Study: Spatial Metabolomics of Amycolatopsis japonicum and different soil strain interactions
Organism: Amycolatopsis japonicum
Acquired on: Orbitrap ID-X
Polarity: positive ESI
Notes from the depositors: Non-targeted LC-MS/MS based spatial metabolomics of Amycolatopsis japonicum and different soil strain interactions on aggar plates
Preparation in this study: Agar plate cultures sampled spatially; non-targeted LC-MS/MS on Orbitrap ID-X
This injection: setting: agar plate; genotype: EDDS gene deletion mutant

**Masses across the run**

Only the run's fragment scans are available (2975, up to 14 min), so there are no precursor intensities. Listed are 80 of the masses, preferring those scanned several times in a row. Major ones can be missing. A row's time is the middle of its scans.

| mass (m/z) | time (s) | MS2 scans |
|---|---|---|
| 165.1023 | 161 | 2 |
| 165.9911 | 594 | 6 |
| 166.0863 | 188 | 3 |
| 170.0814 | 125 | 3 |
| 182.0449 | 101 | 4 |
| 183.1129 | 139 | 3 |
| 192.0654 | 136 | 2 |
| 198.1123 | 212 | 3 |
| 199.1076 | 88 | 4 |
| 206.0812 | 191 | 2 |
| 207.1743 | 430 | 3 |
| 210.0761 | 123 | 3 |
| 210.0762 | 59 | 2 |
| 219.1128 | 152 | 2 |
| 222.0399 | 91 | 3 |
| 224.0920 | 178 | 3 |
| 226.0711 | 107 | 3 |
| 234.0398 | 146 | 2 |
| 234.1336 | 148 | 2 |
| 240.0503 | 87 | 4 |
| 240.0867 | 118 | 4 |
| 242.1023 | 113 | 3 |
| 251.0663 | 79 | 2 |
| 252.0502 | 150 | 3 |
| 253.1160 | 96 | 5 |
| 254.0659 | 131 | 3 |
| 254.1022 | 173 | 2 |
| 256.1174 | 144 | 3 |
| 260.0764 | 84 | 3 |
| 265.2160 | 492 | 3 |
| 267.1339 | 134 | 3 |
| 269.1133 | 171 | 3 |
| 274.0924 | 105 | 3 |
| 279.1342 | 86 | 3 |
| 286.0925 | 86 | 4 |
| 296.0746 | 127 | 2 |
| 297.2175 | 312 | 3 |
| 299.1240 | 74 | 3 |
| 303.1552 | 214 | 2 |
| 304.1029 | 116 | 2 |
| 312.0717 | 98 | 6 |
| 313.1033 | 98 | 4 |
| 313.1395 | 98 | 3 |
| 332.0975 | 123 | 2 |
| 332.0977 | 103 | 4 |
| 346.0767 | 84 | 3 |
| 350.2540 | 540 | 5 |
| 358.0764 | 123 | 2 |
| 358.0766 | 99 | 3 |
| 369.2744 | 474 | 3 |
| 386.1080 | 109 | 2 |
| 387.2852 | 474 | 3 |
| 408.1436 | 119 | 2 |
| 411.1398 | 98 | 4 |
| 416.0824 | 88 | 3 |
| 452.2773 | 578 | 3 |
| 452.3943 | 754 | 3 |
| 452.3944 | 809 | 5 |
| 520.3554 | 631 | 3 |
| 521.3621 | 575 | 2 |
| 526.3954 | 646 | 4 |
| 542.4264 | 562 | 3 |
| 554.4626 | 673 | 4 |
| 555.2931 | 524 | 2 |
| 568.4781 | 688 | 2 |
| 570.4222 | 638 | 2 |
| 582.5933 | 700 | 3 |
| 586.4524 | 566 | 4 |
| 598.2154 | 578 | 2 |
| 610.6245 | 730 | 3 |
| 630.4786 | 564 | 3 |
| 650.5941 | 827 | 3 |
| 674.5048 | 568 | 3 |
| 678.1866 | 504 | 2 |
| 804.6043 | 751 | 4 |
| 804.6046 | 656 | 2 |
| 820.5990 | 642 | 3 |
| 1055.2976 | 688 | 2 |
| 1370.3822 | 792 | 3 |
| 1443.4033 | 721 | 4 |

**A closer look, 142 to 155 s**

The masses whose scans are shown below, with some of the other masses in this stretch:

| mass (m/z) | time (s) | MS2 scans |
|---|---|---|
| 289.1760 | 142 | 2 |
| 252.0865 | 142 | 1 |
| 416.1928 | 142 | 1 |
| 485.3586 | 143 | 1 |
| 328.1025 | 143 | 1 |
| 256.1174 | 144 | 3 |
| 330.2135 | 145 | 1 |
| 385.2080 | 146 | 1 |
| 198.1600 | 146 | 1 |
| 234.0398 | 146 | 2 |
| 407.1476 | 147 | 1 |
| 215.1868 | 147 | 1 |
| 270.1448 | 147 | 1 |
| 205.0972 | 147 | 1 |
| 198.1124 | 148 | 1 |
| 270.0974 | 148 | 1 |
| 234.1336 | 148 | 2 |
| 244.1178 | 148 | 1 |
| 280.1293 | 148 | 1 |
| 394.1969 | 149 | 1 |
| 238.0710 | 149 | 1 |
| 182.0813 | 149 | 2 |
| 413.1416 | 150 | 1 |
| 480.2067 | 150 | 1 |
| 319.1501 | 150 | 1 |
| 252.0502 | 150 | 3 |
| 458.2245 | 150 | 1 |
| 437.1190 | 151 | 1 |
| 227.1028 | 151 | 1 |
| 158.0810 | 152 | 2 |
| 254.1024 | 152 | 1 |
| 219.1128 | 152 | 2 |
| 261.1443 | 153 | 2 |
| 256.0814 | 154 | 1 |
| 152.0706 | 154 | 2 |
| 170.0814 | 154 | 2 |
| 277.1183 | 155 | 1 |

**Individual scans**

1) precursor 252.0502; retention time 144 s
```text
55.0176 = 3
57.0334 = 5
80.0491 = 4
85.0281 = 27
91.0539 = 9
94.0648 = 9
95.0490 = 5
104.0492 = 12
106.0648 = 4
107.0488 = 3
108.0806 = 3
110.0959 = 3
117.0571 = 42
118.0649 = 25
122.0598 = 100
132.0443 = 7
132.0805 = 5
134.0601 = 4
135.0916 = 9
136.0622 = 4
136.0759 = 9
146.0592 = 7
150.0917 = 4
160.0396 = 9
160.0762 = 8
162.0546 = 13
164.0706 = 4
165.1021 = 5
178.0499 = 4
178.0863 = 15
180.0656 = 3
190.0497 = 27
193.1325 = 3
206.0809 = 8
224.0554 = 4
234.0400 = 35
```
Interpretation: Ion C11H10NO6+, likely [M+H]+ of C11H9NO6; structure open. (p = 0.73).
Fragment ions: 57.0334 = C3H5O+; 85.0281 = C4H5O2+; 91.0539 = C7H7+; 95.0490 = C6H7O+; 104.0492 = C7H6N+; 106.0648 = C7H8N+; 117.0571 = C8H7N+•; 118.0649 = C8H8N+; 122.0598 = C7H8NO+; 132.0443 = C8H6NO+; 136.0759 = C8H10NO+; 146.0592 = C9H8NO+; 160.0396 = C9H6NO2+; 162.0546 = C9H8NO2+; 178.0499 = C9H8NO3+; 190.0497 = C10H8NO3+; 224.0554 = C10H10NO5+; 234.0400 = C11H8NO5+
Structure candidates for C11H9NO6 [M+H]+, most likely first: 5-(2-oxo-1,3-oxazolidin-3-yl)benzene-1,3-dicarboxylic acid, O=C(O)c1cc(C(=O)O)cc(N2CCOC2=O)c1 0.44; none of these 0.56

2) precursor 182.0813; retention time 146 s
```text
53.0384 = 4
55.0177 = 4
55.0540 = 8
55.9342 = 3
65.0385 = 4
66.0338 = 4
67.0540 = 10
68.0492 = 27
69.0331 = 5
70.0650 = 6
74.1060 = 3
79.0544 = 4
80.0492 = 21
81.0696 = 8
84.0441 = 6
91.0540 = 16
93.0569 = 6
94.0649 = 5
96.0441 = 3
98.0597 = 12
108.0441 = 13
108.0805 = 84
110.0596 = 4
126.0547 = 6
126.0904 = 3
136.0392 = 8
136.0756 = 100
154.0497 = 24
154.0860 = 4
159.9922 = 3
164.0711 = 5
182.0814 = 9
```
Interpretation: Ion formula C9H12NO3+; adduct and structure open. (p = 1.00).
Fragment ions: 53.0384 = C4H5+; 55.0540 = C4H7+; 65.0385 = C5H5+; 67.0540 = C5H7+; 68.0492 = C4H6N+; 69.0331 = C4H5O+; 70.0650 = C4H8N+; 80.0492 = C5H6N+; 81.0696 = C6H9+; 84.0441 = C4H6NO+; 91.0540 = C7H7+; 94.0649 = C6H8N+; 98.0597 = C5H8NO+; 108.0441 = C6H6NO+; 108.0805 = C7H10N+; 110.0596 = C6H8NO+; 126.0547 = C6H8NO2+; 136.0392 = C7H6NO2+; 136.0756 = C8H10NO+; 154.0497 = C7H8NO3+; 164.0711 = C9H10NO2+; 182.0814 = precursor

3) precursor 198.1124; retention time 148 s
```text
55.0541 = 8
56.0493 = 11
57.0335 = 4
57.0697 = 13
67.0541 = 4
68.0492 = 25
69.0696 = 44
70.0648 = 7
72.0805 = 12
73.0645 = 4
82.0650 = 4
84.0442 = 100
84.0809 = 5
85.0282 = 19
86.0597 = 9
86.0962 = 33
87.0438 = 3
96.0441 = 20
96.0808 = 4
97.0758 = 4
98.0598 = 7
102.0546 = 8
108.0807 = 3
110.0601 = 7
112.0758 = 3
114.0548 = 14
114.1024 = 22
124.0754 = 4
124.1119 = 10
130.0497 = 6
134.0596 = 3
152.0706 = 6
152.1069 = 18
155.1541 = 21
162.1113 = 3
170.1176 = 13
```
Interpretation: Ion formula C10H16NO3+; adduct and structure open. (p = 1.00). Likely class: Carboxylic acids and derivatives.
Fragment ions: 55.0541 = C4H7+; 56.0493 = C3H6N+; 57.0697 = C4H9+; 68.0492 = C4H6N+; 69.0696 = C5H9+; 70.0648 = C4H8N+; 72.0805 = C4H10N+; 73.0645 = C4H9O+; 84.0442 = C4H6NO+; 84.0809 = C5H10N+; 85.0282 = C4H5O2+; 86.0597 = C4H8NO+; 86.0962 = C5H12N+; 96.0441 = C5H6NO+; 96.0808 = C6H10N+; 98.0598 = C5H8NO+; 102.0546 = C4H8NO2+; 110.0601 = C6H8NO+; 114.0548 = C5H8NO2+; 124.0754 = C7H10NO+; 124.1119 = C8H14N+; 130.0497 = C5H8NO3+; 152.0706 = C8H10NO2+; 152.1069 = C9H14NO+; 170.1176 = C9H16NO2+

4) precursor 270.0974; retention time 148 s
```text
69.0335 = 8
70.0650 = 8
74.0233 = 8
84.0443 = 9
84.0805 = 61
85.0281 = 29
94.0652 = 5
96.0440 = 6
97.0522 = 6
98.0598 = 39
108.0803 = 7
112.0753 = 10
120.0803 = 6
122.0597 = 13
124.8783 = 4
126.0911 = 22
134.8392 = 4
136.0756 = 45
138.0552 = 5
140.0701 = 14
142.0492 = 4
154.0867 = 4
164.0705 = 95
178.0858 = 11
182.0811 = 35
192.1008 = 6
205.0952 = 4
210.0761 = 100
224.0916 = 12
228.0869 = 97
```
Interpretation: Ion C12H16NO6+, likely [M+H]+ of C12H15NO6; structure open. (p = 0.72).
Fragment ions: 69.0335 = C4H5O+; 70.0650 = C4H8N+; 74.0233 = C2H4NO2+; 84.0443 = C4H6NO+; 84.0805 = C5H10N+; 85.0281 = C4H5O2+; 94.0652 = C6H8N+; 96.0440 = C5H6NO+; 98.0598 = C5H8NO+; 108.0803 = C7H10N+; 112.0753 = C6H10NO+; 120.0803 = C8H10N+; 122.0597 = C7H8NO+; 126.0911 = C7H12NO+; 136.0756 = C8H10NO+; 138.0552 = C7H8NO2+; 140.0701 = C7H10NO2+; 154.0867 = C8H12NO2+; 164.0705 = C9H10NO2+; 178.0858 = C10H12NO2+; 182.0811 = C9H12NO3+; 192.1008 = C11H14NO2+; 210.0761 = C10H12NO4+; 224.0916 = C11H14NO4+; 228.0869 = C10H14NO5+
Structure candidates for C12H15NO6 [M+H]+, most likely first: CC(=O)OC(C)C1C(=O)N2C(C(=O)O)C(C)C(=O)C12 0.16; CC(=O)OC(C)C1C(=O)N2C(C(=O)O)=C(C)OCC12 0.05; none of these 0.79

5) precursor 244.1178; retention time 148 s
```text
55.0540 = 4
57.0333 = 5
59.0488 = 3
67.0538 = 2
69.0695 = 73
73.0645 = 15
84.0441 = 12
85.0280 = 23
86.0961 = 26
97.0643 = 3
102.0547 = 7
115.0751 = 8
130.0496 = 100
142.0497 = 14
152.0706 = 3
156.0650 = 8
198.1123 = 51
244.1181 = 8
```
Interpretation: Ion C11H18NO5+, likely [M+H]+ of C11H17NO5; structure open. (p = 0.72).
Fragment ions: 55.0540 = C4H7+; 57.0333 = C3H5O+; 69.0695 = C5H9+; 73.0645 = C4H9O+; 84.0441 = C4H6NO+; 85.0280 = C4H5O2+; 86.0961 = C5H12N+; 102.0547 = C4H8NO2+; 115.0751 = C6H11O2+; 130.0496 = C5H8NO3+; 142.0497 = C6H8NO3+; 156.0650 = C7H10NO3+; 198.1123 = C10H16NO3+; 244.1181 = precursor

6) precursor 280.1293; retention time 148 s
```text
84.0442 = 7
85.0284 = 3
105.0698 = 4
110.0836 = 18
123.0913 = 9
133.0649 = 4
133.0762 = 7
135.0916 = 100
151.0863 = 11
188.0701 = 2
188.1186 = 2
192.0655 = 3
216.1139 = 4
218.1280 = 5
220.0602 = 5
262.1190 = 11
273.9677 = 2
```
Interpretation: C13H18N3O4+ fits the precursor's mass; [M+H]+ of C13H17N3O4. Structure not assigned.
Fragment ions: 84.0442 = C4H6NO+; 105.0698 = C8H9+; 123.0913 = C7H11N2+; 133.0649 = C9H9O+; 133.0762 = C8H9N2+; 135.0916 = C8H11N2+; 151.0863 = C8H11N2O+; 218.1280 = C12H16N3O+; 220.0602 = C11H10NO4+; 262.1190 = C13H16N3O3+

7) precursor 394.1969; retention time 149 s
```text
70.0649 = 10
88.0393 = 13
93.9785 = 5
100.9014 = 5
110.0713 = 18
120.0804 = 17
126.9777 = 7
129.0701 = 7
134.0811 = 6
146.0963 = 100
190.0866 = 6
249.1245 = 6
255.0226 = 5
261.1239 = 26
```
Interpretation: Tentative composition C19H28N3O6+. (p = 0.51).
Fragment ions: 70.0649 = C4H8N+; 88.0393 = C3H6NO2+; 110.0713 = C5H8N3+; 120.0804 = C8H10N+; 129.0701 = C10H9+; 134.0811 = C5H12NO3+; 146.0963 = C10H12N+; 190.0866 = C11H12NO2+; 261.1239 = C14H17N2O3+

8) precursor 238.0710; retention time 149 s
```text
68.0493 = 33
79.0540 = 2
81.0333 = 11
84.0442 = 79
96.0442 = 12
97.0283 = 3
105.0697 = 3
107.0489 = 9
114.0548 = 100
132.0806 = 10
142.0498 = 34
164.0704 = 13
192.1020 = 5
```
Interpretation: [M+H]+ of C11H11NO5; best candidate, uncertain: O=C(CN1C(=O)CCC1C(=O)O)c1ccco1. (p = 0.53). Likely class: Carboxylic acids and derivatives.
Fragment ions: 68.0493 = C4H6N+; 81.0333 = C5H5O+; 84.0442 = C4H6NO+; 96.0442 = C5H6NO+; 107.0489 = C7H7O+; 114.0548 = C5H8NO2+; 132.0806 = C9H10N+; 142.0498 = C6H8NO3+; 164.0704 = C9H10NO2+
Structure candidates for C11H11NO5 [M+H]+, most likely first: O=C(CN1C(=O)CCC1C(=O)O)c1ccco1 0.53; none of these 0.47

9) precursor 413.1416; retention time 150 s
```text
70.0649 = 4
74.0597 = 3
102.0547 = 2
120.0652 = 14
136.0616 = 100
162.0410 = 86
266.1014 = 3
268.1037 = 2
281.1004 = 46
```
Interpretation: [M+H]+ of N6-Threonylcarbamoyladenosine (C15H20N6O8); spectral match. CC(O)C(NC(=O)Nc1ncnc2c1ncn2C1OC(CO)C(O)C1O)C(=O)O.
Fragment ions: 74.0597 = C3H8NO+; 102.0547 = C4H8NO2+; 120.0652 = C4H10NO3+ from *NC(C(=O)O)C(C)O; 136.0616 = C5H6N5+ protonated adenine; 162.0410 = C6H4N5O+; 281.1004 = C12H15N3O5+•

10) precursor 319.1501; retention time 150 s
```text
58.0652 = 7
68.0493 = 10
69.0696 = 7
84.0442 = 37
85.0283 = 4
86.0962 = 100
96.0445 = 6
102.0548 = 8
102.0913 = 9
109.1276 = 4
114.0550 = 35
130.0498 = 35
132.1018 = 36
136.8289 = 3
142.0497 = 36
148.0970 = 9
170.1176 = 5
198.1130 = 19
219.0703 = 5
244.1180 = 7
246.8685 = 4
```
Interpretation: Ion C13H23N2O7+, likely [M+H]+ of C13H22N2O7; structure open. (p = 0.99). Likely class: Carboxylic acids and derivatives.
Fragment ions: 58.0652 = C3H8N+; 68.0493 = C4H6N+; 69.0696 = C5H9+; 84.0442 = C4H6NO+; 85.0283 = C4H5O2+; 86.0962 = C5H12N+; 96.0445 = C5H6NO+; 102.0548 = C4H8NO2+; 102.0913 = C5H12NO+; 114.0550 = C5H8NO2+; 130.0498 = C5H8NO3+; 132.1018 = C6H14NO2+; 142.0497 = C6H8NO3+; 148.0970 = C6H14NO3+; 170.1176 = C9H16NO2+; 198.1130 = C10H16NO3+; 244.1180 = C11H18NO5+

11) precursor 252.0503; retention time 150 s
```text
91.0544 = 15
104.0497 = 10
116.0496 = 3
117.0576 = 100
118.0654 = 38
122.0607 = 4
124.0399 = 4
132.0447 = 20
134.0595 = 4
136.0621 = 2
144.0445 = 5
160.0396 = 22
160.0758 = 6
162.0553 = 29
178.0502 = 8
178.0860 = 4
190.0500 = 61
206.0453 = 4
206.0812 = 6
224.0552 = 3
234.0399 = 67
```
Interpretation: Ion C11H10NO6+, likely [M+H]+ of C11H9NO6; structure open. (p = 0.74).
Fragment ions: 91.0544 = C7H7+; 104.0497 = C7H6N+; 117.0576 = C8H7N+•; 118.0654 = C8H8N+; 132.0447 = C8H6NO+; 144.0445 = C9H6NO+; 160.0396 = C9H6NO2+; 162.0553 = C9H8NO2+; 178.0502 = C9H8NO3+; 190.0500 = C10H8NO3+; 206.0453 = C10H8NO4+; 234.0399 = C11H8NO5+
Structure candidates for C11H9NO6 [M+H]+, most likely first: 5-(2-oxo-1,3-oxazolidin-3-yl)benzene-1,3-dicarboxylic acid, O=C(O)c1cc(C(=O)O)cc(N2CCOC2=O)c1 0.44; none of these 0.56

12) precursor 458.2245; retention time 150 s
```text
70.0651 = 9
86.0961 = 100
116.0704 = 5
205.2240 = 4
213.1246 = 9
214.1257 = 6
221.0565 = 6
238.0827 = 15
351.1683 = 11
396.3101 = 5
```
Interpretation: By mass alone: 86.0961 C5H12N+, 70.0651 C4H8N+.

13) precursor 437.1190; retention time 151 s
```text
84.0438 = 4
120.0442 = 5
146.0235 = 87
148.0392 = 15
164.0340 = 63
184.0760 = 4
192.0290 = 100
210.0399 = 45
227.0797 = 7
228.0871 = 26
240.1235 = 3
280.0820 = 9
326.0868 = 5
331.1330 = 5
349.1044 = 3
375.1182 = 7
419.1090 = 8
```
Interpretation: Best formula C19H20N2O10 as [M+H]+; not identified further.
Fragment ions: 120.0442 = C7H6NO+; 148.0392 = C8H6NO2+; 164.0340 = C8H6NO3+; 184.0760 = C12H10NO+; 192.0290 = C9H6NO4+; 210.0399 = C9H8NO5+; 228.0871 = C10H14NO5+; 280.0820 = C13H14NO6+; 326.0868 = C14H16NO8+; 375.1182 = C18H19N2O7+; 419.1090 = C19H19N2O9+

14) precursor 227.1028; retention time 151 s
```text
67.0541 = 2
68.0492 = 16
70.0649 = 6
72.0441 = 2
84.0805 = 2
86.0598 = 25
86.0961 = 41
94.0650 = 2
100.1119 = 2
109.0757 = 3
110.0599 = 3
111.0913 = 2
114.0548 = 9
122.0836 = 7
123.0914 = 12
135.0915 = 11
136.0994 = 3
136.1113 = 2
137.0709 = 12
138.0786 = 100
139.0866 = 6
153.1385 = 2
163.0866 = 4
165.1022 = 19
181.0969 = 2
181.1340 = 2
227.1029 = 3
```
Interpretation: Ion C10H15N2O4+, likely [M+H]+ of C10H14N2O4; structure open. (p = 0.85).
Fragment ions: 68.0492 = C4H6N+; 70.0649 = C4H8N+; 86.0598 = C4H8NO+; 86.0961 = C5H12N+; 114.0548 = C5H8NO2+; 123.0914 = C7H11N2+; 135.0915 = C8H11N2+; 137.0709 = C7H9N2O+; 138.0786 = C7H10N2O+•; 139.0866 = C7H11N2O+; 165.1022 = C9H13N2O+; 227.1029 = precursor

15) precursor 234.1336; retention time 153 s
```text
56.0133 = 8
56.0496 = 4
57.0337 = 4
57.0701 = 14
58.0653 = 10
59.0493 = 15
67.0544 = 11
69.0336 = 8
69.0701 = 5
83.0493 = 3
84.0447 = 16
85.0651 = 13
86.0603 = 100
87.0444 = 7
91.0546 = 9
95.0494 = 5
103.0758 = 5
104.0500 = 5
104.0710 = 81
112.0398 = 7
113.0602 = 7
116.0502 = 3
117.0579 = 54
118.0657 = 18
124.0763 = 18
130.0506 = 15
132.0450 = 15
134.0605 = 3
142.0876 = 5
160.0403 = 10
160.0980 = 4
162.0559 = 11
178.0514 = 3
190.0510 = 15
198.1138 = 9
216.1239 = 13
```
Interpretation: [M+H]+ of C10H19NO5; best candidate, uncertain: CC(CNC(=O)C(O)C(C)(C)CO)C(=O)O. (p = 0.65).
Fragment ions: 56.0133 = C2H2NO+; 56.0496 = C3H6N+; 57.0337 = C3H5O+; 57.0701 = C4H9+; 58.0653 = C3H8N+; 59.0493 = C3H7O+; 67.0544 = C5H7+; 69.0336 = C4H5O+; 69.0701 = C5H9+; 84.0447 = C4H6NO+; 85.0651 = C5H9O+; 86.0603 = C4H8NO+; 87.0444 = C4H7O2+; 91.0546 = C7H7+; 95.0494 = C6H7O+; 103.0758 = C5H11O2+; 104.0500 = C7H6N+; 104.0710 = C4H10NO2+; 112.0398 = C5H6NO2+; 113.0602 = C6H9O2+; 117.0579 = C8H7N+•; 118.0657 = C8H8N+; 124.0763 = C7H10NO+; 130.0506 = C5H8NO3+; 132.0450 = C8H6NO+
Structure candidates for C10H19NO5 [M+H]+, most likely first: CC(CNC(=O)C(O)C(C)(C)CO)C(=O)O 0.65; Hopantenic acid, CC(C)(CO)C(O)C(=O)NCCCC(=O)O 0.10; none of these 0.25

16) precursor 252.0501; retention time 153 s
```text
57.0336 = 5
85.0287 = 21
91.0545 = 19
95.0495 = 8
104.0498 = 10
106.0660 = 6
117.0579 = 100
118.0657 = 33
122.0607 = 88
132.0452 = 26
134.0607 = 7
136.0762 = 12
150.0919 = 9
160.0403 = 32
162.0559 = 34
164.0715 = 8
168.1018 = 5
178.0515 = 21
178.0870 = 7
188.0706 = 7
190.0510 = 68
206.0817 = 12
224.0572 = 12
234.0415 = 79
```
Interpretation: Ion formula C11H10NO6+; adduct and structure open. This ion alone may not settle the call. (p = 0.98).
Fragment ions: 57.0336 = C3H5O+; 85.0287 = C4H5O2+; 91.0545 = C7H7+; 95.0495 = C6H7O+; 104.0498 = C7H6N+; 117.0579 = C8H7N+•; 118.0657 = C8H8N+; 122.0607 = C7H8NO+; 132.0452 = C8H6NO+; 134.0607 = C8H8NO+; 136.0762 = C8H10NO+

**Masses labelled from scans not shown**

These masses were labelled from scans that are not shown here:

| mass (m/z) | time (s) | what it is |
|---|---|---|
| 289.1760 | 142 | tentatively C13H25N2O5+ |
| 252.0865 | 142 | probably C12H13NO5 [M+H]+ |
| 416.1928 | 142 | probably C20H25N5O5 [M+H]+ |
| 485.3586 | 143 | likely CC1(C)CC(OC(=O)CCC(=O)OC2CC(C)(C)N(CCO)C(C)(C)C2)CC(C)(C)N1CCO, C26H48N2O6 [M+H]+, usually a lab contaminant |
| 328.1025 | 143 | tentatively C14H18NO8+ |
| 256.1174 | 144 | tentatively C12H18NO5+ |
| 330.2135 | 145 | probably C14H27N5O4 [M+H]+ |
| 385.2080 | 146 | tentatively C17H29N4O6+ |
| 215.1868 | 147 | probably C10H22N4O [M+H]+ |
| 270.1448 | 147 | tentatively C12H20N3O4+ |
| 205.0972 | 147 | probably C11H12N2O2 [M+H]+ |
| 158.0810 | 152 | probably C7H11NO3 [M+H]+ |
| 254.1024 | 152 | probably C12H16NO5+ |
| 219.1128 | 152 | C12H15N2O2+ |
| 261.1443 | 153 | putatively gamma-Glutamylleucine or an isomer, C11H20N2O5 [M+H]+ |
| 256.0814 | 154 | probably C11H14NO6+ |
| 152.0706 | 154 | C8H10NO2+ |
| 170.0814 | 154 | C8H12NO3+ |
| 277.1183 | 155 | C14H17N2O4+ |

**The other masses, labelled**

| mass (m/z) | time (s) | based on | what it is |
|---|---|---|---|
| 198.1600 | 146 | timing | probably [M+H-NH3]+ of the molecule that gives 215.1868 (C10H22N4O) |
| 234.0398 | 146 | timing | probably [M+H-H2O]+ of the molecule that gives 252.0502 (C11H9NO6) |
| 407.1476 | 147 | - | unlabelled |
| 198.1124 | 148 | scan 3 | C10H16NO3+ |
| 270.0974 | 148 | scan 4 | probably C12H15NO6 [M+H]+ |
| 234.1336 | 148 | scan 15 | tentatively CC(CNC(=O)C(O)C(C)(C)CO)C(=O)O, C10H19NO5 [M+H]+ |
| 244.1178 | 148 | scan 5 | probably C11H17NO5 [M+H]+ |
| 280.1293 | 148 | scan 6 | probably C13H17N3O4 [M+H]+ |
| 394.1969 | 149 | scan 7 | tentatively C19H28N3O6+ |
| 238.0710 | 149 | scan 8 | tentatively O=C(CN1C(=O)CCC1C(=O)O)c1ccco1, C11H11NO5 [M+H]+ |
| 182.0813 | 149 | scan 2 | C9H12NO3+ |
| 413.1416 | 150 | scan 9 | putatively N6-Threonylcarbamoyladenosine, C15H20N6O8 [M+H]+ |
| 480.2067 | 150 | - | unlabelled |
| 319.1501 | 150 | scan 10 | probably C13H22N2O7 [M+H]+ |
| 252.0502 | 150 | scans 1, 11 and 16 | probably C11H9NO6 [M+H]+ |
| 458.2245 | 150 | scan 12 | unlabelled |
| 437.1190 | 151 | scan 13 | probably C19H20N2O10 [M+H]+ |
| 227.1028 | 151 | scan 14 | probably C10H14N2O4 [M+H]+ |

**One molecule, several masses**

- At 147 s, 2 masses probably come from one molecule, C10H22N4O: 215.1868 [M+H]+ and 198.1600 [M+H-NH3]+.
- At 150 s, 2 masses probably come from one molecule, C11H9NO6: 252.0502 [M+H]+ and 234.0398 [M+H-H2O]+.